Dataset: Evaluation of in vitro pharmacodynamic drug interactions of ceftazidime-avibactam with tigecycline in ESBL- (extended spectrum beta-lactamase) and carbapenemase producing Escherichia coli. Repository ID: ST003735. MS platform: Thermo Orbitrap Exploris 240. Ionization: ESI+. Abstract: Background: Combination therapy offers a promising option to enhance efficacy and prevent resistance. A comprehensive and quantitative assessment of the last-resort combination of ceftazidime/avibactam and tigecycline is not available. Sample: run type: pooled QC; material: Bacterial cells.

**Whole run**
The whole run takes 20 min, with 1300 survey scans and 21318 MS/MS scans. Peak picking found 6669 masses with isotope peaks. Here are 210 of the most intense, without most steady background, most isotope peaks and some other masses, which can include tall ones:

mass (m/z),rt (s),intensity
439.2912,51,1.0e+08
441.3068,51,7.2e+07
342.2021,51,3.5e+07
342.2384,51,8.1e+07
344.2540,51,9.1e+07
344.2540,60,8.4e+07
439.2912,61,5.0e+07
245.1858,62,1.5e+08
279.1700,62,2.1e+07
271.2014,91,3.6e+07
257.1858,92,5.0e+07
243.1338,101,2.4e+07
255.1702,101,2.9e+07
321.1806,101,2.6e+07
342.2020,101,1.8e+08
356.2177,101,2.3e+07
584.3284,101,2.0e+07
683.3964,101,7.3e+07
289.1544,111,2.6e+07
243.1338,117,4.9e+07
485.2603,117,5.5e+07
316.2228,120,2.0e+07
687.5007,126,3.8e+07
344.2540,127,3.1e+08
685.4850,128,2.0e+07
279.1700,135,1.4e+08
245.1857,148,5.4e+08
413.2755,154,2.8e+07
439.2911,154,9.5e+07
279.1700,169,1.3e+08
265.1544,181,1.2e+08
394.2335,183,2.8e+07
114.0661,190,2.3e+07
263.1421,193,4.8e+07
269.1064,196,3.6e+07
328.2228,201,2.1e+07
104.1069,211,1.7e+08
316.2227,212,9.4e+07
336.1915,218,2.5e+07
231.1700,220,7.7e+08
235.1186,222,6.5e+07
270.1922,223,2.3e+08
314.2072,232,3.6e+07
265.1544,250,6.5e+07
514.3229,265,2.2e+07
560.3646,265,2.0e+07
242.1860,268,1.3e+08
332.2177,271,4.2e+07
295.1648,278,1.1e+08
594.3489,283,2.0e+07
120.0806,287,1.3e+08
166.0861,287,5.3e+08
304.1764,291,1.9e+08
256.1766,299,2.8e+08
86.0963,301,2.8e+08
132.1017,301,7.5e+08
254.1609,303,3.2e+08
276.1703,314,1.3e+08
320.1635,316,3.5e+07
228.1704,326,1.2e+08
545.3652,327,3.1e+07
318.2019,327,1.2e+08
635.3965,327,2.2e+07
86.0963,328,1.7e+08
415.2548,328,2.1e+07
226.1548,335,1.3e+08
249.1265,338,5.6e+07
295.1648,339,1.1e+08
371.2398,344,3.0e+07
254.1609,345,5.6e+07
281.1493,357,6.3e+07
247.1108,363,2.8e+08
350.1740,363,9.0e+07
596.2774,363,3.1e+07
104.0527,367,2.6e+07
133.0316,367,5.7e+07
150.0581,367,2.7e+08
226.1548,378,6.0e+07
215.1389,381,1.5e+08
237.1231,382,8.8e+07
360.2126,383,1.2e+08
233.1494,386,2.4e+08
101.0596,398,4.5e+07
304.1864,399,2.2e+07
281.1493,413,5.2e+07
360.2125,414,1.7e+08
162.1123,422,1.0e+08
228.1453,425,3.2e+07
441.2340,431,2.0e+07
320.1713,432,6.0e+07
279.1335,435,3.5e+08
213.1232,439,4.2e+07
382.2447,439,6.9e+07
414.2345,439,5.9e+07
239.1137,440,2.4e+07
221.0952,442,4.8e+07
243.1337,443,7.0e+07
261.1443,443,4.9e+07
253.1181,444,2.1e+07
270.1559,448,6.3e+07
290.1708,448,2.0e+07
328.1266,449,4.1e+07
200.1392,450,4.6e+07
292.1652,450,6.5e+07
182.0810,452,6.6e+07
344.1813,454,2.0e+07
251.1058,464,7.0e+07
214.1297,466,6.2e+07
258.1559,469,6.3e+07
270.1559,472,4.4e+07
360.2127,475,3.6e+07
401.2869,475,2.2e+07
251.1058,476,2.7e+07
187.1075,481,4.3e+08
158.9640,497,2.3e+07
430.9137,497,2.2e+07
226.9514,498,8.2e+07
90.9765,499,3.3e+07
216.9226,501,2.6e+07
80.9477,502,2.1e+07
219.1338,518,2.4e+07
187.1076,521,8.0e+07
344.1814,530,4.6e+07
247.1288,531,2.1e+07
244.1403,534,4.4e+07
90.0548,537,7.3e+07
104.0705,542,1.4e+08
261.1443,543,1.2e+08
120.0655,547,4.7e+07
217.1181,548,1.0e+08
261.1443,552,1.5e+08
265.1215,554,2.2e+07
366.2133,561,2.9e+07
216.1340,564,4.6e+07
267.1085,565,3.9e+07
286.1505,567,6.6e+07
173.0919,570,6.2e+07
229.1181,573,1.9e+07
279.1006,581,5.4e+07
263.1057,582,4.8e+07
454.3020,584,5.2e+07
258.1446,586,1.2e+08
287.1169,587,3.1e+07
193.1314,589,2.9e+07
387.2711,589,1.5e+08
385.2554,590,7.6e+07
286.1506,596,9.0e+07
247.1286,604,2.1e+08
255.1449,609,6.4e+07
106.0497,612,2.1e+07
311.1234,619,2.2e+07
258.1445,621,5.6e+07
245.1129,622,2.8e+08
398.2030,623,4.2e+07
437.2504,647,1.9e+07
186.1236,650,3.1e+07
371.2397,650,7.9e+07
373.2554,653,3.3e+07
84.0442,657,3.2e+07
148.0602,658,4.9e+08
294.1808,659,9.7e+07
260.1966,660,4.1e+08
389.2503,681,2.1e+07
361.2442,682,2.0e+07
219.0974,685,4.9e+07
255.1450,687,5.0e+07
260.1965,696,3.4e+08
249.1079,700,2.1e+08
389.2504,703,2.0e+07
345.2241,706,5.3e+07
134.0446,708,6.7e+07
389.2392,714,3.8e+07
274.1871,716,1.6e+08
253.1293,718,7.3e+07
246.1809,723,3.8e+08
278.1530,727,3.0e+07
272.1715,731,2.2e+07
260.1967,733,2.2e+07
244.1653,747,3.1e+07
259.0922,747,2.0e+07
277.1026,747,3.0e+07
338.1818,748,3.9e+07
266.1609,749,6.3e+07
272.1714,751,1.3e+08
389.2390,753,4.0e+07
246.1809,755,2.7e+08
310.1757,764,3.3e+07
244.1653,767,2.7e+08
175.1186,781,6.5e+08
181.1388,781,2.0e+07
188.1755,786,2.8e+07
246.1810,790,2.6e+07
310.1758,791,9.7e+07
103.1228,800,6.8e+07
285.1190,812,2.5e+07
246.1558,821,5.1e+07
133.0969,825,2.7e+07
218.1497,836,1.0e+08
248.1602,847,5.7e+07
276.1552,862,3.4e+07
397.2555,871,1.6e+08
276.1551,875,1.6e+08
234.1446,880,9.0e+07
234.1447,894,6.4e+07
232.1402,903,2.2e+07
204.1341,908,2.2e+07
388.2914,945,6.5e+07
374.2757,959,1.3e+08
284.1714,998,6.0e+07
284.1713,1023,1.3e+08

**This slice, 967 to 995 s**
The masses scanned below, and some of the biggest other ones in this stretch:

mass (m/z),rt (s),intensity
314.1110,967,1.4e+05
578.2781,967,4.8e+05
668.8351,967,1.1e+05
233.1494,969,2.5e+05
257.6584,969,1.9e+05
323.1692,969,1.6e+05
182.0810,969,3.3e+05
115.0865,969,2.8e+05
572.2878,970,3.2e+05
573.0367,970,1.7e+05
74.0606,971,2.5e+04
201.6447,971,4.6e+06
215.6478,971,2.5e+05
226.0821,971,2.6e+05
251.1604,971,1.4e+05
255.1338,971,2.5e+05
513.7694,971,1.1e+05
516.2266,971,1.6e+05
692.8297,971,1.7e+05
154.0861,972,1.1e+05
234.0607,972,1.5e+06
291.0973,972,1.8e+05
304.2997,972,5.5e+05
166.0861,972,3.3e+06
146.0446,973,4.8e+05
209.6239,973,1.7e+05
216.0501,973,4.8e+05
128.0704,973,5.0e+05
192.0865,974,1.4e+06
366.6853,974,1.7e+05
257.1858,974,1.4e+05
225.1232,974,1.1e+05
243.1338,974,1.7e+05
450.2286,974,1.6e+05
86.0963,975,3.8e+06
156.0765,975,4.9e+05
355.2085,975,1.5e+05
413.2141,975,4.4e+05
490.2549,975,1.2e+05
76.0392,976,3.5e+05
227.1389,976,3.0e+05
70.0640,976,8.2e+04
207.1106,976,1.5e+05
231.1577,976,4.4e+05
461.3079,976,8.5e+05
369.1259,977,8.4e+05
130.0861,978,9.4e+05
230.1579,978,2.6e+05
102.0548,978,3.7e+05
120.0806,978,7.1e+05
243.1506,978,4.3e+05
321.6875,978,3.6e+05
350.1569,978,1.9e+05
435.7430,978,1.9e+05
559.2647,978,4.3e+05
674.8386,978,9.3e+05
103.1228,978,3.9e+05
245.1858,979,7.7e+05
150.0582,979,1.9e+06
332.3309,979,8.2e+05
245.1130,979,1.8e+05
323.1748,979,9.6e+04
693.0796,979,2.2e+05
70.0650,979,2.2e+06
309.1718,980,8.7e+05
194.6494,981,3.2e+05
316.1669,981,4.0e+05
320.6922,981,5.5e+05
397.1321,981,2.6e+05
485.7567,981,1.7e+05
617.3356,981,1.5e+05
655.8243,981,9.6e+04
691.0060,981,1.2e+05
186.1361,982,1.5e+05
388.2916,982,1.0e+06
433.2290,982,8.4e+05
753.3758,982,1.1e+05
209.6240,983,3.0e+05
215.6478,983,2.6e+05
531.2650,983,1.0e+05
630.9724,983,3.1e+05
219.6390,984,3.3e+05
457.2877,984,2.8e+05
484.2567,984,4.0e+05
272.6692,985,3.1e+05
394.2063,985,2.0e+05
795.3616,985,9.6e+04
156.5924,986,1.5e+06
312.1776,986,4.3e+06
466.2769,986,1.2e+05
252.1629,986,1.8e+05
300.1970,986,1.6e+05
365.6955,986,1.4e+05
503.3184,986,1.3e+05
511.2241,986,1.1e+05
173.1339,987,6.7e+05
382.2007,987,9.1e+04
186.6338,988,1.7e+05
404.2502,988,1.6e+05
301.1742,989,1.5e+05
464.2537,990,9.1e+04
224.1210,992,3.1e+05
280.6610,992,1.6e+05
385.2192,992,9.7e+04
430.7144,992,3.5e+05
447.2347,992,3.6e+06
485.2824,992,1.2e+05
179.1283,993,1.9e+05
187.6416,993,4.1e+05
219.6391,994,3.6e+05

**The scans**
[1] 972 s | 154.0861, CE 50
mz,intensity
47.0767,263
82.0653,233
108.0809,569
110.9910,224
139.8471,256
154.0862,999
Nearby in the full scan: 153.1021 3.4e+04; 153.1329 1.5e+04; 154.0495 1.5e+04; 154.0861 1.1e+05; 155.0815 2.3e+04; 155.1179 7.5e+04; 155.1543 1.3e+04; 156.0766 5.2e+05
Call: Likely formula C8H11NO2 ([M+H]+, ion C8H12NO2+).
Peaks:
82.0653 = C5H8N+ (loss of C3H4O2)
108.0809 = C7H10N+ (loss of CH2O2)
154.0862 = precursor
Chance of each structure for C8H11NO2 [M+H]+:
4-prop-2-enyl-2,5-dihydro-1H-pyrrole-2-carboxylic acid, C=CCC1=CC(C(=O)O)NC1: 0.07
3-propylidene-Delta1-pyrroline-5-carboxylic acid, CCC=C1C=NC(C(=O)O)C1: 0.05
1-azabicyclo[3.2.1]oct-3-ene-8-carboxylic acid, O=C(O)C1C2C=CCN1CC2: 0.04
other: 0.84

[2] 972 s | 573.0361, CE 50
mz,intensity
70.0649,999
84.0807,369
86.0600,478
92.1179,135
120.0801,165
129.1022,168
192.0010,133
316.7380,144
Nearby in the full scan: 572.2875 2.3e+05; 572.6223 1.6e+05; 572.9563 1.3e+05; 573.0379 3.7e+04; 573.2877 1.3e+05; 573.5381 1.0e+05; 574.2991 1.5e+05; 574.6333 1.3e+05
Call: By mass alone: 129.1022 C6H13N2O+, 86.0600 C4H8NO+, 84.0807 C5H10N+, 70.0649 C4H8N+. Commonly read as 84.0807 (lysine or pipecolate immonium), 70.0649 (proline immonium), though other structures fit. No confident formula. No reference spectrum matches. The spectrum may be mixed.

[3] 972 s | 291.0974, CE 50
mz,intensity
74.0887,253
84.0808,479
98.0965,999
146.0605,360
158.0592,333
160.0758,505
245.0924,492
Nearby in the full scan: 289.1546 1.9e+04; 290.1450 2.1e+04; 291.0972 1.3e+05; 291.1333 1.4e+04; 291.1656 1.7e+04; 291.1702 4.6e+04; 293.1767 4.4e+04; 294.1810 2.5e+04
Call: Best ion formula, uncertain: C14H15N2O5+.
Peaks:
84.0808 = C5H10N+
146.0605 = C9H8NO+ (loss of C5H7NO4)
158.0592 = C10H8NO+ (loss of C4H7NO4)
160.0758 = C10H10NO+ (loss of C4H5NO4)
245.0924 = C13H13N2O3+ (loss of CH2O2)

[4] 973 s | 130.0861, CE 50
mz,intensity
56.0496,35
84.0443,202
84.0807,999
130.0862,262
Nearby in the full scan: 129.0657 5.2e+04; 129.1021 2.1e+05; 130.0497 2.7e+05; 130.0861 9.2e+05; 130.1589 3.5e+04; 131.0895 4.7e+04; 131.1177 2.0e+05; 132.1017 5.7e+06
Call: Likely formula C6H11NO2 ([M+H]+, ion C6H12NO2+). Class: Carboxylic acids and derivatives.
Peaks:
84.0443 = C4H6NO+ (loss of C2H6O)
84.0807 = C5H10N+ (loss of CH2O2)
130.0862 = precursor
Chance of each structure for C6H11NO2 [M+H]+:
Pipecolic acid, O=C(O)C1CCCCN1: 0.35
other: 0.65

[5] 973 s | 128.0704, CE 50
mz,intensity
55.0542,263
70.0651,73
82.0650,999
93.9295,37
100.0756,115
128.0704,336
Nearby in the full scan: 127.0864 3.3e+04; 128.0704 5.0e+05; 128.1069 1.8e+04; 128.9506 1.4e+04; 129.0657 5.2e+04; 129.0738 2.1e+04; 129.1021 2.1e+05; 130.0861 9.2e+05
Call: Composition C6H10NO2+; not identified further.
Peaks:
55.0542 = C4H7+ (loss of C2H3NO2)
70.0651 = C4H8N+ (loss of C2H2O2)
82.0650 = C5H8N+ (loss of CH2O2)
100.0756 = C5H10NO+ (loss of CO)
128.0704 = precursor
Chance of each structure:
O=C(O)C1=NCCCC1 as [M+H]+: 0.31
Isoguvacine, O=C(O)C1=CCNCC1 as [M+H]+: 0.07
O=C(O)C1CCC(O)CN1 as [M+H-H2O]+: 0.04
4-Methylene-proline, C=C1CNC(C(=O)O)C1 as [M+H]+: 0.04
other: 0.54

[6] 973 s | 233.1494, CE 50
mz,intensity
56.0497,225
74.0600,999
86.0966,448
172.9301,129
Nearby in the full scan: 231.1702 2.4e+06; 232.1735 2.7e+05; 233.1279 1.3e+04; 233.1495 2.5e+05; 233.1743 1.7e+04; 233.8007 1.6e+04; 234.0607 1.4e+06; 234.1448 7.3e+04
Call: Likely formula C10H20N2O4 ([M+H]+, ion C10H21N2O4+). Class: Carboxylic acids and derivatives.
Peaks:
56.0497 = C3H6N+ (loss of C7H15NO4)
74.0600 = C3H8NO+ (loss of C7H13NO3)
86.0966 = C5H12N+ (loss of C5H9NO4)
Chance of each structure for C10H20N2O4 [M+H]+:
Threonylleucine, CC(C)CC(NC(=O)C(N)C(C)O)C(=O)O: 0.11
Thr-Ile, CCC(C)C(NC(=O)C(N)C(C)O)C(=O)O: 0.05
other: 0.84

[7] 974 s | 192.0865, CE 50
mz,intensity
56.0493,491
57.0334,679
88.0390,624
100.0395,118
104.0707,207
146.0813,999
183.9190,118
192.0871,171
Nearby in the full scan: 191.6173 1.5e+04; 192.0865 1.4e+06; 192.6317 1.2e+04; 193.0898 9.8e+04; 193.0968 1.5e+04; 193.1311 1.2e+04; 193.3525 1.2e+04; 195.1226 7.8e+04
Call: Likely formula C7H13NO5 ([M+H]+, ion C7H14NO5+). Class: Carboxylic acids and derivatives.
Peaks:
56.0493 = C3H6N+ (loss of C4H8O5)
57.0334 = C3H5O+ (loss of C4H9NO4)
88.0390 = C3H6NO2+ (loss of C4H8O3)
100.0395 = C4H6NO2+ (loss of C3H8O3)
104.0707 = C4H10NO2+ (loss of C3H4O3)
146.0813 = C6H12NO3+ (loss of CH2O2)
192.0871 = precursor
Chance of each structure for C7H13NO5 [M+H]+:
CC1(C(=O)O)NC(CO)(CO)CO1: 0.34
other: 0.66

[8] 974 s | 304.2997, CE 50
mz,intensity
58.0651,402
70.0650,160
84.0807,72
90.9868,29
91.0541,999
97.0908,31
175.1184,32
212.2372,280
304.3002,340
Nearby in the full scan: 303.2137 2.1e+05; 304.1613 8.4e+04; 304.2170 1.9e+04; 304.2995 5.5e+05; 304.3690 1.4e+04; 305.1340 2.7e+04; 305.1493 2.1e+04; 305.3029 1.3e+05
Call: Composition C21H38N+; not identified further. Class: Benzene and substituted derivatives.
Peaks:
58.0651 = C3H8N+
70.0650 = C4H8N+
84.0807 = C5H10N+
91.0541 = C7H7+
212.2372 = C14H30N+ (loss of C7H8)
304.3002 = precursor

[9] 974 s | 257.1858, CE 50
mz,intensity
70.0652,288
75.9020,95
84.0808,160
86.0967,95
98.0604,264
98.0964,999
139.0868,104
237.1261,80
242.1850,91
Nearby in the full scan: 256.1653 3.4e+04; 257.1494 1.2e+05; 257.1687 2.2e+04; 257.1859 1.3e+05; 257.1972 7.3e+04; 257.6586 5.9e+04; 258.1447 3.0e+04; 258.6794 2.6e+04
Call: Composition C13H25N2O3+; not identified further.
Peaks:
70.0652 = C4H8N+ (loss of C9H17NO3)
84.0808 = C5H10N+ (loss of C8H15NO3)
86.0967 = C5H12N+ (loss of C8H13NO3)
98.0604 = C5H8NO+ (loss of C8H17NO2)
98.0964 = C6H12N+ (loss of C7H13NO3)
139.0868 = C7H11N2O+ (loss of C6H14O2)

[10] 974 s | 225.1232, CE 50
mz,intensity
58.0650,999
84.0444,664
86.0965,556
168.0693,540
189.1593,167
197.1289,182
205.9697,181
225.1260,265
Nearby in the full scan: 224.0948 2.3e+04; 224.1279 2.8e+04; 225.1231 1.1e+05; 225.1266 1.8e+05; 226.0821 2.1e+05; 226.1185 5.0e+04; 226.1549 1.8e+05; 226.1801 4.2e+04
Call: Composition C11H17N2O3+; not identified further.
Peaks:
58.0650 = C3H8N+ (loss of C8H9NO3)
84.0444 = C4H6NO+ (loss of C7H11NO2)
86.0965 = C5H12N+ (loss of C6H5NO3)
197.1289 = C10H17N2O2+ (loss of CO)

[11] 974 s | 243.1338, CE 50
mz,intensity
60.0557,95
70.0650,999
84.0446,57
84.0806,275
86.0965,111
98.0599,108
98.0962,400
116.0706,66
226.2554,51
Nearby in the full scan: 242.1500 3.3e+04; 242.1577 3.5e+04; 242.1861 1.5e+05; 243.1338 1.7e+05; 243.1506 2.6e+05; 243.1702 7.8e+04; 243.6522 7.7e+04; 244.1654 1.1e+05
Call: Likely formula C11H18N2O4 ([M+H]+, ion C11H19N2O4+). Class: Carboxylic acids and derivatives.
Peaks:
70.0650 = C4H8N+ (loss of C7H11NO4)
84.0446 = C4H6NO+ (loss of C7H13NO3)
84.0806 = C5H10N+ (loss of C6H9NO4)
86.0965 = C5H12N+ (loss of C6H7NO4)
98.0599 = C5H8NO+ (loss of C6H11NO3)
98.0962 = C6H12N+ (loss of C5H7NO4)
116.0706 = C5H10NO2+ (loss of C6H9NO2)

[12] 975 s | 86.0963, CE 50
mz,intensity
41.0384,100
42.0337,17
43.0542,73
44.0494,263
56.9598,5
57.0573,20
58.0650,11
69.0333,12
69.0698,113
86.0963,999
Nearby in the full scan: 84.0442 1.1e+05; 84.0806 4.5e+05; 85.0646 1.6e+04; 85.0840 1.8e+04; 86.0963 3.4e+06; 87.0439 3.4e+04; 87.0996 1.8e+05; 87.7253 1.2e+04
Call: Composition C5H12N+; not identified further.
Peaks:
41.0384 = C3H5+ (loss of C2H7N)
42.0337 = C2H4N+ (loss of C3H8)
43.0542 = C3H7+ (loss of C2H5N)
44.0494 = C2H6N+ (loss of C3H6)
58.0650 = C3H8N+ (loss of C2H4)
69.0698 = C5H9+ (loss of NH3)
86.0963 = precursor

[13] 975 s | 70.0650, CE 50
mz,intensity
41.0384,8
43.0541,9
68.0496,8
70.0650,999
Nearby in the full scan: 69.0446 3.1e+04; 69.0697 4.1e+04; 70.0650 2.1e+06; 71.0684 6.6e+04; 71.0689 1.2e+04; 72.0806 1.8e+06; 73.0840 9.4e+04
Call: Composition C4H8N+; not identified further.
Peaks:
41.0384 = C3H5+ (loss of CH3N)
43.0541 = C3H7+ (loss of HCN)
70.0650 = precursor

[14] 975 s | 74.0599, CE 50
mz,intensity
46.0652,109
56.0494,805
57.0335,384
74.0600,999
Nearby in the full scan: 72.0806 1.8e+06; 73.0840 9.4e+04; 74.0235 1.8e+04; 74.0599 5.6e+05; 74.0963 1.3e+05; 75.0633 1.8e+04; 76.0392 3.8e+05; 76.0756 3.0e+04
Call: Likely formula C3H7NO ([M+H]+, ion C3H8NO+).
Peaks:
46.0652 = C2H8N+ (loss of CO)
56.0494 = C3H6N+ (loss of H2O)
57.0335 = C3H5O+ (loss of NH3)
74.0600 = precursor
Chance of each structure for C3H7NO [M+H]+:
Aminoacetone, CC(=O)CN: 0.39
Propanamide, CCC(N)=O: 0.09
2-aminoprop-2-en-1-ol, C=C(N)CO: 0.03
other: 0.49

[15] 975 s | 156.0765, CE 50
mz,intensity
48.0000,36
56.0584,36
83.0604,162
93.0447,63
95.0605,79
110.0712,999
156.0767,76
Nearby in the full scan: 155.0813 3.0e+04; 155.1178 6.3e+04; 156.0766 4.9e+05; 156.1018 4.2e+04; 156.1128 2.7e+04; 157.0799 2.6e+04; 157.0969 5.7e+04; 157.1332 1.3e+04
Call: Composition C6H10N3O2+; not identified further. Class: Carboxylic acids and derivatives. Possibly formed in the source.
Peaks:
83.0604 = C4H7N2+ (loss of C2H3NO2)
93.0447 = C5H5N2+ (loss of CH5NO2)
95.0605 = C5H7N2+ (loss of CH3NO2)
110.0712 = C5H8N3+ (loss of CH2O2)
156.0767 = precursor

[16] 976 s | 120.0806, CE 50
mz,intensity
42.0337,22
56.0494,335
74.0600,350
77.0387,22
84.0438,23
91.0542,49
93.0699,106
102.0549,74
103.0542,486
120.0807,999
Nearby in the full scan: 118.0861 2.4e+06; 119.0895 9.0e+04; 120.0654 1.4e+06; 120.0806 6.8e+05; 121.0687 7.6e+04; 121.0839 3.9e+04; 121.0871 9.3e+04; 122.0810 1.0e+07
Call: Composition C8H10N+; not identified further. Possibly formed in the source.
Peaks:
42.0337 = C2H4N+ (loss of C6H6)
56.0494 = C3H6N+ (loss of C5H4)
77.0387 = C6H5+ (loss of C2H5N)
91.0542 = C7H7+ (loss of CH3N)
93.0699 = C7H9+ (loss of HCN)
103.0542 = C8H7+ (loss of NH3)
120.0807 = precursor

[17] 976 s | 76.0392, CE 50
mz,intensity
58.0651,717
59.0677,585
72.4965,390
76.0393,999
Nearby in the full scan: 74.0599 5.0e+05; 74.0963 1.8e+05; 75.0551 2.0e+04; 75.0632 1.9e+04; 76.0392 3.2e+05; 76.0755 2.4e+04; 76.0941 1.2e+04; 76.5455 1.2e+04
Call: Best ion formula, uncertain: C2H6NO2+.

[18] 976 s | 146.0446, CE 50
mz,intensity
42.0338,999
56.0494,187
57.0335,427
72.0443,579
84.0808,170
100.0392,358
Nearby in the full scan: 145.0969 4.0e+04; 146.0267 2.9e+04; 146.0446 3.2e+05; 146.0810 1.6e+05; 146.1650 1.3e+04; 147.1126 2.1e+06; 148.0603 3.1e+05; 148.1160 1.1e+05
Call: Composition C5H8NO4+; not identified further.
Peaks:
42.0338 = C2H4N+ (loss of C3H4O4)
56.0494 = C3H6N+ (loss of C2H2O4)
57.0335 = C3H5O+ (loss of C2H3NO3)
72.0443 = C3H6NO+ (loss of C2H2O3)
100.0392 = C4H6NO2+ (loss of CH2O2)

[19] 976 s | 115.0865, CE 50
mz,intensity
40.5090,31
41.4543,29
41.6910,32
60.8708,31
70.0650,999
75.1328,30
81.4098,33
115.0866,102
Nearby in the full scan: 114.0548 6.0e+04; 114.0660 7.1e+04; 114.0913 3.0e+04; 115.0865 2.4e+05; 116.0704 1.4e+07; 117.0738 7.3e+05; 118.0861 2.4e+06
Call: Composition C5H11N2O+; not identified further. This scan alone may not settle the call.
Peaks:
70.0650 = C4H8N+ (loss of CH3NO)
115.0866 = precursor

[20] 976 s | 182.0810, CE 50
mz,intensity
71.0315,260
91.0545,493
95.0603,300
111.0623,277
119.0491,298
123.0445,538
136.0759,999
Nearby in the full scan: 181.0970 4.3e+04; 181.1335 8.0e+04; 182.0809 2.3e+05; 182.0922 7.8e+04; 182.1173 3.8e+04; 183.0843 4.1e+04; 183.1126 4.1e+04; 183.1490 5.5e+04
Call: Likely Tyrosine, NC(Cc1ccc(O)cc1)C(=O)O (C9H11NO3, [M+H]+). Class: Carboxylic acids and derivatives.
Peaks:
91.0545 = C7H7+ benzyl/tropylium
119.0491 = C8H7O+ (loss of CH5NO2)
123.0445 = C7H7O2+ (loss of C2H5NO)
136.0759 = C8H10NO+ tyrosine immonium
Chance of each structure for C9H11NO3 [M+H]+:
Tyrosine, NC(Cc1ccc(O)cc1)C(=O)O: 0.88
other: 0.12

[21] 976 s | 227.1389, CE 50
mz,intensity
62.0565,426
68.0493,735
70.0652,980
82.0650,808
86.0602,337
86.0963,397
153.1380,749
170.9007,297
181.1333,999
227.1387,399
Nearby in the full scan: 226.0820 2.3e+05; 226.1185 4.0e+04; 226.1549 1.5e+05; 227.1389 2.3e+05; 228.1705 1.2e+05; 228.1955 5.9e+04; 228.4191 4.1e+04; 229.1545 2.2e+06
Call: Likely formula C11H18N2O3 ([M+H]+, ion C11H19N2O3+).
Peaks:
68.0493 = C4H6N+ (loss of C7H13NO3)
70.0652 = C4H8N+ (loss of C7H11NO3)
82.0650 = C5H8N+ (loss of C6H11NO3)
86.0602 = C4H8NO+ (loss of C7H11NO2)
86.0963 = C5H12N+ (loss of C6H7NO3)
153.1380 = C9H17N2+ (loss of C2H2O3)
181.1333 = C10H17N2O+ (loss of CH2O2)
227.1387 = precursor
Chance of each structure for C11H18N2O3 [M+H]+:
cyclo(L-Leu-L-4-Hyp), CC(C)CC1NC(=O)C2CC(O)CN2C1=O: 0.12
CC(C)CC1NC(=O)C2C(O)CCN2C1=O: 0.10
CCC(C)C1NC(=O)C2C(O)CCN2C1=O: 0.07
CCC(C)C1NC(=O)C2CCC(O)N2C1=O: 0.04
Staphyloamide A, CCC(C)C1NC(=O)C2(O)CCCN2C1=O: 0.04
other: 0.63

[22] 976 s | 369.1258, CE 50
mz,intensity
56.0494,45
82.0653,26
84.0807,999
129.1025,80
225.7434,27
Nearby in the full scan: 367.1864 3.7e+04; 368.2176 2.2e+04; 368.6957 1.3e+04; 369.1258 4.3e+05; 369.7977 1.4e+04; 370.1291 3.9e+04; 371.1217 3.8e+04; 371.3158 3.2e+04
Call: Likely formula C12H24N4O5S2 ([M+H]+, ion C12H25N4O5S2+).
Peaks:
56.0494 = C3H6N+
84.0807 = C5H10N+
129.1025 = C6H13N2O+
Chance of each structure for C12H24N4O5S2 [M+H]+:
NCCCCC(N)C(=O)NC(CSSCC(N)C(=O)O)C(=O)O (in silico): 0.23
other: 0.77

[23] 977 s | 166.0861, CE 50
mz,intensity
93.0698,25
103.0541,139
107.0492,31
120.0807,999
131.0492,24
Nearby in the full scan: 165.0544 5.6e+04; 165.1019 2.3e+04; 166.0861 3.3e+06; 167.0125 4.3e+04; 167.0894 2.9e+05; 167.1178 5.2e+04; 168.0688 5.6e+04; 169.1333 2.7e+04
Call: Putatively Phenylalanine (C9H11NO2, [M+H]+): NC(Cc1ccccc1)C(=O)O. Belongs to Carboxylic acids and derivatives.
Peaks:
93.0698 = C7H9+ (loss of C2H3NO2)
103.0541 = C8H7+ (loss of CH5NO2)
107.0492 = C7H7O+ (loss of C2H5NO)
120.0807 = C8H10N+ (loss of CH2O2)
131.0492 = C9H7O+ (loss of H2O + NH3)

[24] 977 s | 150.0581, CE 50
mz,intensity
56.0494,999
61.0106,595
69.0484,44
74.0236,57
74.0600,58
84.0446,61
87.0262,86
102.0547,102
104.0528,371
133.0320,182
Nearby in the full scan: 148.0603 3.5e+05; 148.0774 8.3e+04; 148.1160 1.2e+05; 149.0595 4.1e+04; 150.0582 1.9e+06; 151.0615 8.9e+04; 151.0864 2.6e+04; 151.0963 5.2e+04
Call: Methionine, C5H11NO2S, [M+H]+, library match (level 2). SMILES CSCCC(N)C(=O)O.
Peaks:
56.0494 = C3H6N+ (loss of C2H6O2S)
61.0106 = C2H5S+ (loss of C3H7NO2)
74.0236 = C2H4NO2+ (loss of C3H8S)
74.0600 = C3H8NO+ (loss of C2H4OS)
84.0446 = C4H6NO+
87.0262 = C4H7S+ (loss of CH5NO2)
102.0547 = C4H8NO2+ (loss of CH4S)
104.0528 = C4H10NS+ (loss of CH2O2)
133.0320 = C5H9O2S+ (loss of NH3)

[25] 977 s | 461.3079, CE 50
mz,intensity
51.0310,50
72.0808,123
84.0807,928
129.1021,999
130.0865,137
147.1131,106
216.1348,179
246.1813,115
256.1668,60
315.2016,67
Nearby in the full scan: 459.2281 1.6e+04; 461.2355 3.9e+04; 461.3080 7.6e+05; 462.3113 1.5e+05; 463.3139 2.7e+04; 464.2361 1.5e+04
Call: Likely formula C20H40N6O6 ([M+H]+, ion C20H41N6O6+). Class: Polypeptides.
Peaks:
72.0808 = C4H10N+
84.0807 = C5H10N+
129.1021 = C6H13N2O+
130.0865 = C6H12NO2+
147.1131 = C6H15N2O2+
216.1348 = C9H18N3O3+
246.1813 = C11H24N3O3+
315.2016 = C14H27N4O4+ (loss of C6H14N2O2)
Chance of each structure for C20H40N6O6 [M+H]+:
CC(C)C(NC(=O)C(CCCCN)NC(=O)C(N)CO)C(=O)NC(CCCCN)C(=O)O (in silico): 0.19
other: 0.81

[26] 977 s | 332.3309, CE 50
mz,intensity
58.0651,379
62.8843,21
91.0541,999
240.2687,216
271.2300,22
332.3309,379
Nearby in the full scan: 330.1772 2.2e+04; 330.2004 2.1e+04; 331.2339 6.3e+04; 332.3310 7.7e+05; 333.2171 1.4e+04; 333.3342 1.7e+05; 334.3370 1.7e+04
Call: Composition C23H42N+; not identified further. Class: Benzene and substituted derivatives.
Peaks:
58.0651 = C3H8N+
91.0541 = C7H7+
240.2687 = C16H34N+ (loss of C7H8)
332.3309 = precursor

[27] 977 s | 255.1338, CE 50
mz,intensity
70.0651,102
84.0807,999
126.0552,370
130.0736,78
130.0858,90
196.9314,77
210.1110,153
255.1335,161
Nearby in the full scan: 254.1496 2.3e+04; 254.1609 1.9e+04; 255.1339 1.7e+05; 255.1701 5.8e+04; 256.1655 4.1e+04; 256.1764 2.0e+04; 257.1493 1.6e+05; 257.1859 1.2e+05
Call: Likely formula C12H18N2O4 ([M+H]+, ion C12H19N2O4+). Class: Carboxylic acids and derivatives.
Peaks:
70.0651 = C4H8N+ (loss of C8H11NO4)
84.0807 = C5H10N+ (loss of C7H9NO4)
126.0552 = C6H8NO2+ (loss of C6H11NO2)
130.0858 = C6H12NO2+ (loss of C6H7NO2)
255.1335 = precursor
Chance of each structure:
NC(CCCC[n+]1cc(O)cc(CO)c1)C(=O)O as [M]+: 0.12
Pyridosine, Cc1cc(=O)c(O)cn1CCCCC(N)C(=O)O as [M+H]+: 0.10
Cc1c(O)c(=O)ccn1CCCCC(N)C(=O)O as [M+H]+: 0.04
other: 0.74

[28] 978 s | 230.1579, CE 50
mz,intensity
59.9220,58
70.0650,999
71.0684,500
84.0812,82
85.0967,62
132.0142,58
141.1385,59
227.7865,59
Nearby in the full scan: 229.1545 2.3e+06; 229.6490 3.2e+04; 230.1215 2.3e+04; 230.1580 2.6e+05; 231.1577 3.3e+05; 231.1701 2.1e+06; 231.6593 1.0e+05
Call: Composition C11H21N2O3+; not identified further. The selected precursor is its M+1 isotope peak.

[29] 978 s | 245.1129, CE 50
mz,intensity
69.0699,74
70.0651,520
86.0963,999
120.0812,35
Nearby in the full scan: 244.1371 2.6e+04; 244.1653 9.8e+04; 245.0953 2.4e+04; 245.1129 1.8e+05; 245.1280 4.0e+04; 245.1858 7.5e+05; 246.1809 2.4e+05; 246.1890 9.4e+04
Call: Best ion formula, uncertain: C10H17N2O5+. The spectrum may be mixed.
Peaks:
69.0699 = C5H9+ (loss of C5H8N2O5)
70.0651 = C4H8N+ (loss of C6H9NO5)
86.0963 = C5H12N+ (loss of C5H5NO5)
Chance of each structure for C10H16N2O5 [M+H]+:
Prolylglutamic acid, O=C(O)CCC(NC(=O)C1CCCN1)C(=O)O: 0.13
Glu-Pro, NC(CCC(=O)O)C(=O)N1CCCC1C(=O)O: 0.03
other: 0.84

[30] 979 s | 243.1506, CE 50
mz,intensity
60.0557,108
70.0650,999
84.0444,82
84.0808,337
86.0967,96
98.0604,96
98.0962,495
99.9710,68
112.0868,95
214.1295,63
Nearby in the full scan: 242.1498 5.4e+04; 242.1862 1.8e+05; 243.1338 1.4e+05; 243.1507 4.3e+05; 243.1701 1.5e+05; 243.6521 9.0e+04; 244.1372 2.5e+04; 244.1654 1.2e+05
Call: By mass alone: 98.0962 C6H12N+, 98.0604 C5H8NO+, 84.0808 C5H10N+, 84.0444 C4H6NO+, 70.0650 C4H8N+. Commonly read as 84.0808 (lysine or pipecolate immonium), 70.0650 (proline immonium), though other structures fit. No confident formula. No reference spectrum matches.

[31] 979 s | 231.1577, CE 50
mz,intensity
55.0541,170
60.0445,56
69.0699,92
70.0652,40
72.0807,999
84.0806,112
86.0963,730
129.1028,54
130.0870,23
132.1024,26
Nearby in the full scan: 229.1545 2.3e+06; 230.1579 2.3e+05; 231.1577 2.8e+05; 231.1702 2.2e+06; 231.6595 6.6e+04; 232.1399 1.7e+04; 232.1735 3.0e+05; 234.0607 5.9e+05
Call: By mass alone: 86.0963 C5H12N+, 84.0806 C5H10N+, 72.0807 C4H10N+, 69.0699 C5H9+, 55.0541 C4H7+. Commonly read as 86.0963 (leucine or isoleucine immonium), though other structures fit. No confident formula. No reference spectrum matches. The spectrum may be mixed.

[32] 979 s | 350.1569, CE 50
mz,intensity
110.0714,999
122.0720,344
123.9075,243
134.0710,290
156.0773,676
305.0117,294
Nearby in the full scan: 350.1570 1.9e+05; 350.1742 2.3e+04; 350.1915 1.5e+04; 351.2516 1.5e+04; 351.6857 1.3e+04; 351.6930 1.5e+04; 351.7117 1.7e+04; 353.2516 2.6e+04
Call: [M+H]+ of C14H19N7O4; a weak lead is NCC(=O)NC(Cc1cnc[nH]1)C(=O)NC(Cc1cnc[nH]1)C(=O)O or something close to it. Class: Carboxylic acids and derivatives.
Peaks:
110.0714 = C5H8N3+
122.0720 = C6H8N3+
134.0710 = C7H8N3+
156.0773 = C6H10N3O2+ (loss of C8H10N4O2)
Chance of each structure for C14H19N7O4 [M+H]+:
NCC(=O)NC(Cc1cnc[nH]1)C(=O)NC(Cc1cnc[nH]1)C(=O)O: 0.26
NC(Cc1cnc[nH]1)C(=O)NCC(=O)NC(Cc1cnc[nH]1)C(=O)O: 0.14
other: 0.60

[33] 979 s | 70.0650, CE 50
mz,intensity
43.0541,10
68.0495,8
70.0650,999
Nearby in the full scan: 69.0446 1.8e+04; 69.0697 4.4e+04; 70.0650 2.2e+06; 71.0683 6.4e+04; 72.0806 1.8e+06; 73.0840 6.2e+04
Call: Composition C4H8N+; not identified further.
Peaks:
43.0541 = C3H7+ (loss of HCN)
70.0650 = precursor

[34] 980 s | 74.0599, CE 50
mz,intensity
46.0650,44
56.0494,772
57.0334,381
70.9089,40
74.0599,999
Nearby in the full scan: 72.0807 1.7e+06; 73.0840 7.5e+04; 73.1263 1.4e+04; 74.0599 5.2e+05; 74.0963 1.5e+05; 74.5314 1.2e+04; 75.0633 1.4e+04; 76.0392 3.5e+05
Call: Composition C3H8NO+; not identified further. Possibly formed in the source.
Peaks:
46.0650 = C2H8N+ (loss of CO)
56.0494 = C3H6N+ (loss of H2O)
57.0334 = C3H5O+ (loss of NH3)
74.0599 = precursor

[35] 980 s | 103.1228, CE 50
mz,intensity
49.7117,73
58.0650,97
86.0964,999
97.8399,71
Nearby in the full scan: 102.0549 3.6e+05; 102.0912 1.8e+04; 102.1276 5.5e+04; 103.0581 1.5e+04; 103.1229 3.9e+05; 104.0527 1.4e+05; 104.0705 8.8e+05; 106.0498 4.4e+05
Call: Likely Cadaverine, NCCCCCN (C5H14N2, [M+H]+).
Peaks:
58.0650 = C3H8N+ (loss of C2H7N)
86.0964 = C5H12N+ (loss of NH3)
Chance of each structure for C5H14N2 [M+H]+:
Cadaverine, NCCCCCN: 0.75
other: 0.25

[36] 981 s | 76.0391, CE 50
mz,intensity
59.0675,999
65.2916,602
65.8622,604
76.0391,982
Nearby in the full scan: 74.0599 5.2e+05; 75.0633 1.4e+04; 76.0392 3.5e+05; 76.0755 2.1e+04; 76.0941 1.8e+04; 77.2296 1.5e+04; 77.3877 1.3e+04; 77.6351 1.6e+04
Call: Best ion formula, uncertain: C2H6NO2+. This scan alone may not settle the call. Much of the strong signal is not assigned to this ion.

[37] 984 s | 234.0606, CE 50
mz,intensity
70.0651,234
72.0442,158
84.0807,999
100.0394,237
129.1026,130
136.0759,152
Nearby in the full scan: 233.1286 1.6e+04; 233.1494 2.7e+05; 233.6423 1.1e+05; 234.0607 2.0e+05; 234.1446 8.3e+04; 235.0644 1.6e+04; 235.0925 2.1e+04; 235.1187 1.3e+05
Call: Best ion formula, uncertain: C8H12NO7+.
Peaks:
70.0651 = C4H8N+ (loss of C4H4O7)
72.0442 = C3H6NO+ (loss of C5H6O6)
84.0807 = C5H10N+ (loss of C3H2O7)
100.0394 = C4H6NO2+ (loss of C4H6O5)

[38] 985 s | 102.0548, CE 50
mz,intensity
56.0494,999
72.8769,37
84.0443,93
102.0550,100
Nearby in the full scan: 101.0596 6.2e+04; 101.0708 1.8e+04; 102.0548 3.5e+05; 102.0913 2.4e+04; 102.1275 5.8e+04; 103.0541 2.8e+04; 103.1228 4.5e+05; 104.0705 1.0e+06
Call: Composition C4H8NO2+; not identified further. Possibly formed in the source.
Peaks:
56.0494 = C3H6N+ (loss of CH2O2)
84.0443 = C4H6NO+ (loss of H2O)
102.0550 = precursor

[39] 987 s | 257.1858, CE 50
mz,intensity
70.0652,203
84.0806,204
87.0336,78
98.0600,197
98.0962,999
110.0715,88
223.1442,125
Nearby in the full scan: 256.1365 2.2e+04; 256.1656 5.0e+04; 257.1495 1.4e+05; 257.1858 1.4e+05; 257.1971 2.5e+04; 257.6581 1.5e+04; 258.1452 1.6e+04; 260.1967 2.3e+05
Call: Composition C13H25N2O3+; not identified further.
Peaks:
70.0652 = C4H8N+ (loss of C9H17NO3)
84.0806 = C5H10N+ (loss of C8H15NO3)
98.0600 = C5H8NO+ (loss of C8H17NO2)
98.0962 = C6H12N+ (loss of C7H13NO3)
223.1442 = C12H19N2O2+

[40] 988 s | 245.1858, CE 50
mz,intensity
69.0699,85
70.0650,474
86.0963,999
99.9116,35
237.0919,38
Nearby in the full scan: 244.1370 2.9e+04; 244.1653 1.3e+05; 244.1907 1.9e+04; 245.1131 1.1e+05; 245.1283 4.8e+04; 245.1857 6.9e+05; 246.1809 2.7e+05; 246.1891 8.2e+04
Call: Likely formula C12H24N2O3 ([M+H]+, ion C12H25N2O3+). Class: Carboxylic acids and derivatives.
Peaks:
69.0699 = C5H9+ (loss of C7H16N2O3)
70.0650 = C4H8N+ (loss of C8H17NO3)
86.0963 = C5H12N+ (loss of C7H13NO3)

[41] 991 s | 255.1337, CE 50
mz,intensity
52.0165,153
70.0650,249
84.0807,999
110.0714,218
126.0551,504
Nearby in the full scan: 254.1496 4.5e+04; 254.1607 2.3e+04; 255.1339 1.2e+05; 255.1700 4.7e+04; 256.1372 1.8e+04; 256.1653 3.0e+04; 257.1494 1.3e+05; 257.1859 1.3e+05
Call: Composition C12H19N2O4+; not identified further. Class: Carboxylic acids and derivatives.
Peaks:
70.0650 = C4H8N+ (loss of C8H11NO4)
84.0807 = C5H10N+ (loss of C7H9NO4)
126.0551 = C6H8NO2+ (loss of C6H11NO2)
Chance of each structure for C12H18N2O4 [M+H]+:
Pyridosine, Cc1cc(=O)c(O)cn1CCCCC(N)C(=O)O: 0.28
Furosine, NC(CCCCNCC(=O)c1ccco1)C(=O)O: 0.04
other: 0.68

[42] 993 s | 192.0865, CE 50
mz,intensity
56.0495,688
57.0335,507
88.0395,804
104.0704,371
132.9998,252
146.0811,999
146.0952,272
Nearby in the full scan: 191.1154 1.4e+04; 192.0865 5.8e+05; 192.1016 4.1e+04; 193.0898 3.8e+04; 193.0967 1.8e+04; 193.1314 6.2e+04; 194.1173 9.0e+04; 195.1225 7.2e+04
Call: Likely formula C7H13NO5 ([M+H]+, ion C7H14NO5+). Class: Carboxylic acids and derivatives.
Peaks:
56.0495 = C3H6N+ (loss of C4H8O5)
57.0335 = C3H5O+ (loss of C4H9NO4)
88.0395 = C3H6NO2+ (loss of C4H8O3)
104.0704 = C4H10NO2+ (loss of C3H4O3)
146.0811 = C6H12NO3+ (loss of CH2O2)
Chance of each structure for C7H13NO5 [M+H]+:
CC1(C(=O)O)NC(CO)(CO)CO1: 0.34
other: 0.66

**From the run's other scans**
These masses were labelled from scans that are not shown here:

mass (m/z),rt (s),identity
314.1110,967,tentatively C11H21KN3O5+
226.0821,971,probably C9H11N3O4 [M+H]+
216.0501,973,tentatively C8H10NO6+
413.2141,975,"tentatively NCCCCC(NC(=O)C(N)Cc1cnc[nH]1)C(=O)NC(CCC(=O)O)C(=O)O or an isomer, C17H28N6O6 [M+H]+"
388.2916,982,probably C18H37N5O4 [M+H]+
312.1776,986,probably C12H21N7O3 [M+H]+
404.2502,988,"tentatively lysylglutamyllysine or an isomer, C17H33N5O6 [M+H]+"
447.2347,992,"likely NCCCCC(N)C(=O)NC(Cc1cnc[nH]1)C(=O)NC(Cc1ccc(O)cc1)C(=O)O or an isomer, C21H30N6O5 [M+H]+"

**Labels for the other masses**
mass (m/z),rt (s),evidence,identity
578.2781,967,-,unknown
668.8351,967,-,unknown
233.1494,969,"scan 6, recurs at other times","probably C10H20N2O4 [M+H]+ (perhaps background, or a peak's tail)"
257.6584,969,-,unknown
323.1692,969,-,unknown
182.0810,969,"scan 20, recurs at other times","likely Tyrosine, C9H11NO3 [M+H]+ (perhaps background, or a peak's tail)"
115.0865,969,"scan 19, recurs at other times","probably C5H11N2O+ (perhaps background, or a peak's tail)"
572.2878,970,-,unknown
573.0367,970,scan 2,unknown
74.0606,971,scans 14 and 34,probably C3H7NO [M+H]+
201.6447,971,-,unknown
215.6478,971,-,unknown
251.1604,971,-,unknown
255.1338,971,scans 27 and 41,probably C12H18N2O4 [M+H]+
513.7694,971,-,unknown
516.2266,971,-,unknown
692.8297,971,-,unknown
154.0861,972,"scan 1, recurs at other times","probably C8H11NO2 [M+H]+ (perhaps background, or a peak's tail)"
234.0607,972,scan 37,tentatively C8H12NO7+
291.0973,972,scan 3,tentatively C14H15N2O5+
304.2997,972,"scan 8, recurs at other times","C21H38N+ (perhaps background, or a peak's tail)"
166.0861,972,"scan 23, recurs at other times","putatively Phenylalanine, C9H11NO2 [M+H]+ (perhaps background, or a peak's tail)"
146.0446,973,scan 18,C5H8NO4+
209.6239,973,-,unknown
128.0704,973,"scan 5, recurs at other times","C6H10NO2+ (perhaps background, or a peak's tail)"
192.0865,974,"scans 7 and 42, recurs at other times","probably C7H13NO5 [M+H]+ (perhaps background, or a peak's tail)"
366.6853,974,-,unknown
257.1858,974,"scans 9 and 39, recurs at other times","C13H25N2O3+ (perhaps background, or a peak's tail)"
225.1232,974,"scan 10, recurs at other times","C11H17N2O3+ (perhaps background, or a peak's tail)"
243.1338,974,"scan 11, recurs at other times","probably C11H18N2O4 [M+H]+ (perhaps background, or a peak's tail)"
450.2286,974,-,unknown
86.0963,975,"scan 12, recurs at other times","C5H12N+ (perhaps background, or a peak's tail)"
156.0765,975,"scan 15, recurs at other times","C6H10N3O2+ (perhaps background, or a peak's tail)"
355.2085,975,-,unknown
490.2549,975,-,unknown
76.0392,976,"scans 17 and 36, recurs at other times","tentatively C2H6NO2+ (perhaps background, or a peak's tail)"
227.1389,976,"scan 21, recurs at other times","probably C11H18N2O3 [M+H]+ (perhaps background, or a peak's tail)"
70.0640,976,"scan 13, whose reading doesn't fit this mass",unknown
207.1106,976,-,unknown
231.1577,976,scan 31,unknown
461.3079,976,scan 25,probably C20H40N6O6 [M+H]+
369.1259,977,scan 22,probably C12H24N4O5S2 [M+H]+
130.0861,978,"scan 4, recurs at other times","probably C6H11NO2 [M+H]+ (perhaps background, or a peak's tail)"
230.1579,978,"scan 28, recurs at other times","perhaps an isotope peak of C11H21N2O3+ (perhaps background, or a peak's tail)"
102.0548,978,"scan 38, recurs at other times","C4H8NO2+ (perhaps background, or a peak's tail)"
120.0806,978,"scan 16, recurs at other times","C8H10N+ (perhaps background, or a peak's tail)"
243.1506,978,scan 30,unknown
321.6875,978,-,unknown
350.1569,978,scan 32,"tentatively NCC(=O)NC(Cc1cnc[nH]1)C(=O)NC(Cc1cnc[nH]1)C(=O)O or an isomer, C14H19N7O4 [M+H]+"
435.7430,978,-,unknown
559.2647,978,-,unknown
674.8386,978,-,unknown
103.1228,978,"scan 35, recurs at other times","likely Cadaverine, C5H14N2 [M+H]+ (perhaps background, or a peak's tail)"
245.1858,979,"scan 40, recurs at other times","probably C12H24N2O3 [M+H]+ (perhaps background, or a peak's tail)"
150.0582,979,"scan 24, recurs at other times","putatively Methionine, C5H11NO2S [M+H]+ (perhaps background, or a peak's tail)"
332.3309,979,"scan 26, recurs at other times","C23H42N+ (perhaps background, or a peak's tail)"
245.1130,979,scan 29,tentatively C10H17N2O5+ (the spectrum may be mixed)
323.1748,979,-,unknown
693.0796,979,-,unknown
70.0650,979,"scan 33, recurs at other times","C4H8N+ (perhaps background, or a peak's tail)"
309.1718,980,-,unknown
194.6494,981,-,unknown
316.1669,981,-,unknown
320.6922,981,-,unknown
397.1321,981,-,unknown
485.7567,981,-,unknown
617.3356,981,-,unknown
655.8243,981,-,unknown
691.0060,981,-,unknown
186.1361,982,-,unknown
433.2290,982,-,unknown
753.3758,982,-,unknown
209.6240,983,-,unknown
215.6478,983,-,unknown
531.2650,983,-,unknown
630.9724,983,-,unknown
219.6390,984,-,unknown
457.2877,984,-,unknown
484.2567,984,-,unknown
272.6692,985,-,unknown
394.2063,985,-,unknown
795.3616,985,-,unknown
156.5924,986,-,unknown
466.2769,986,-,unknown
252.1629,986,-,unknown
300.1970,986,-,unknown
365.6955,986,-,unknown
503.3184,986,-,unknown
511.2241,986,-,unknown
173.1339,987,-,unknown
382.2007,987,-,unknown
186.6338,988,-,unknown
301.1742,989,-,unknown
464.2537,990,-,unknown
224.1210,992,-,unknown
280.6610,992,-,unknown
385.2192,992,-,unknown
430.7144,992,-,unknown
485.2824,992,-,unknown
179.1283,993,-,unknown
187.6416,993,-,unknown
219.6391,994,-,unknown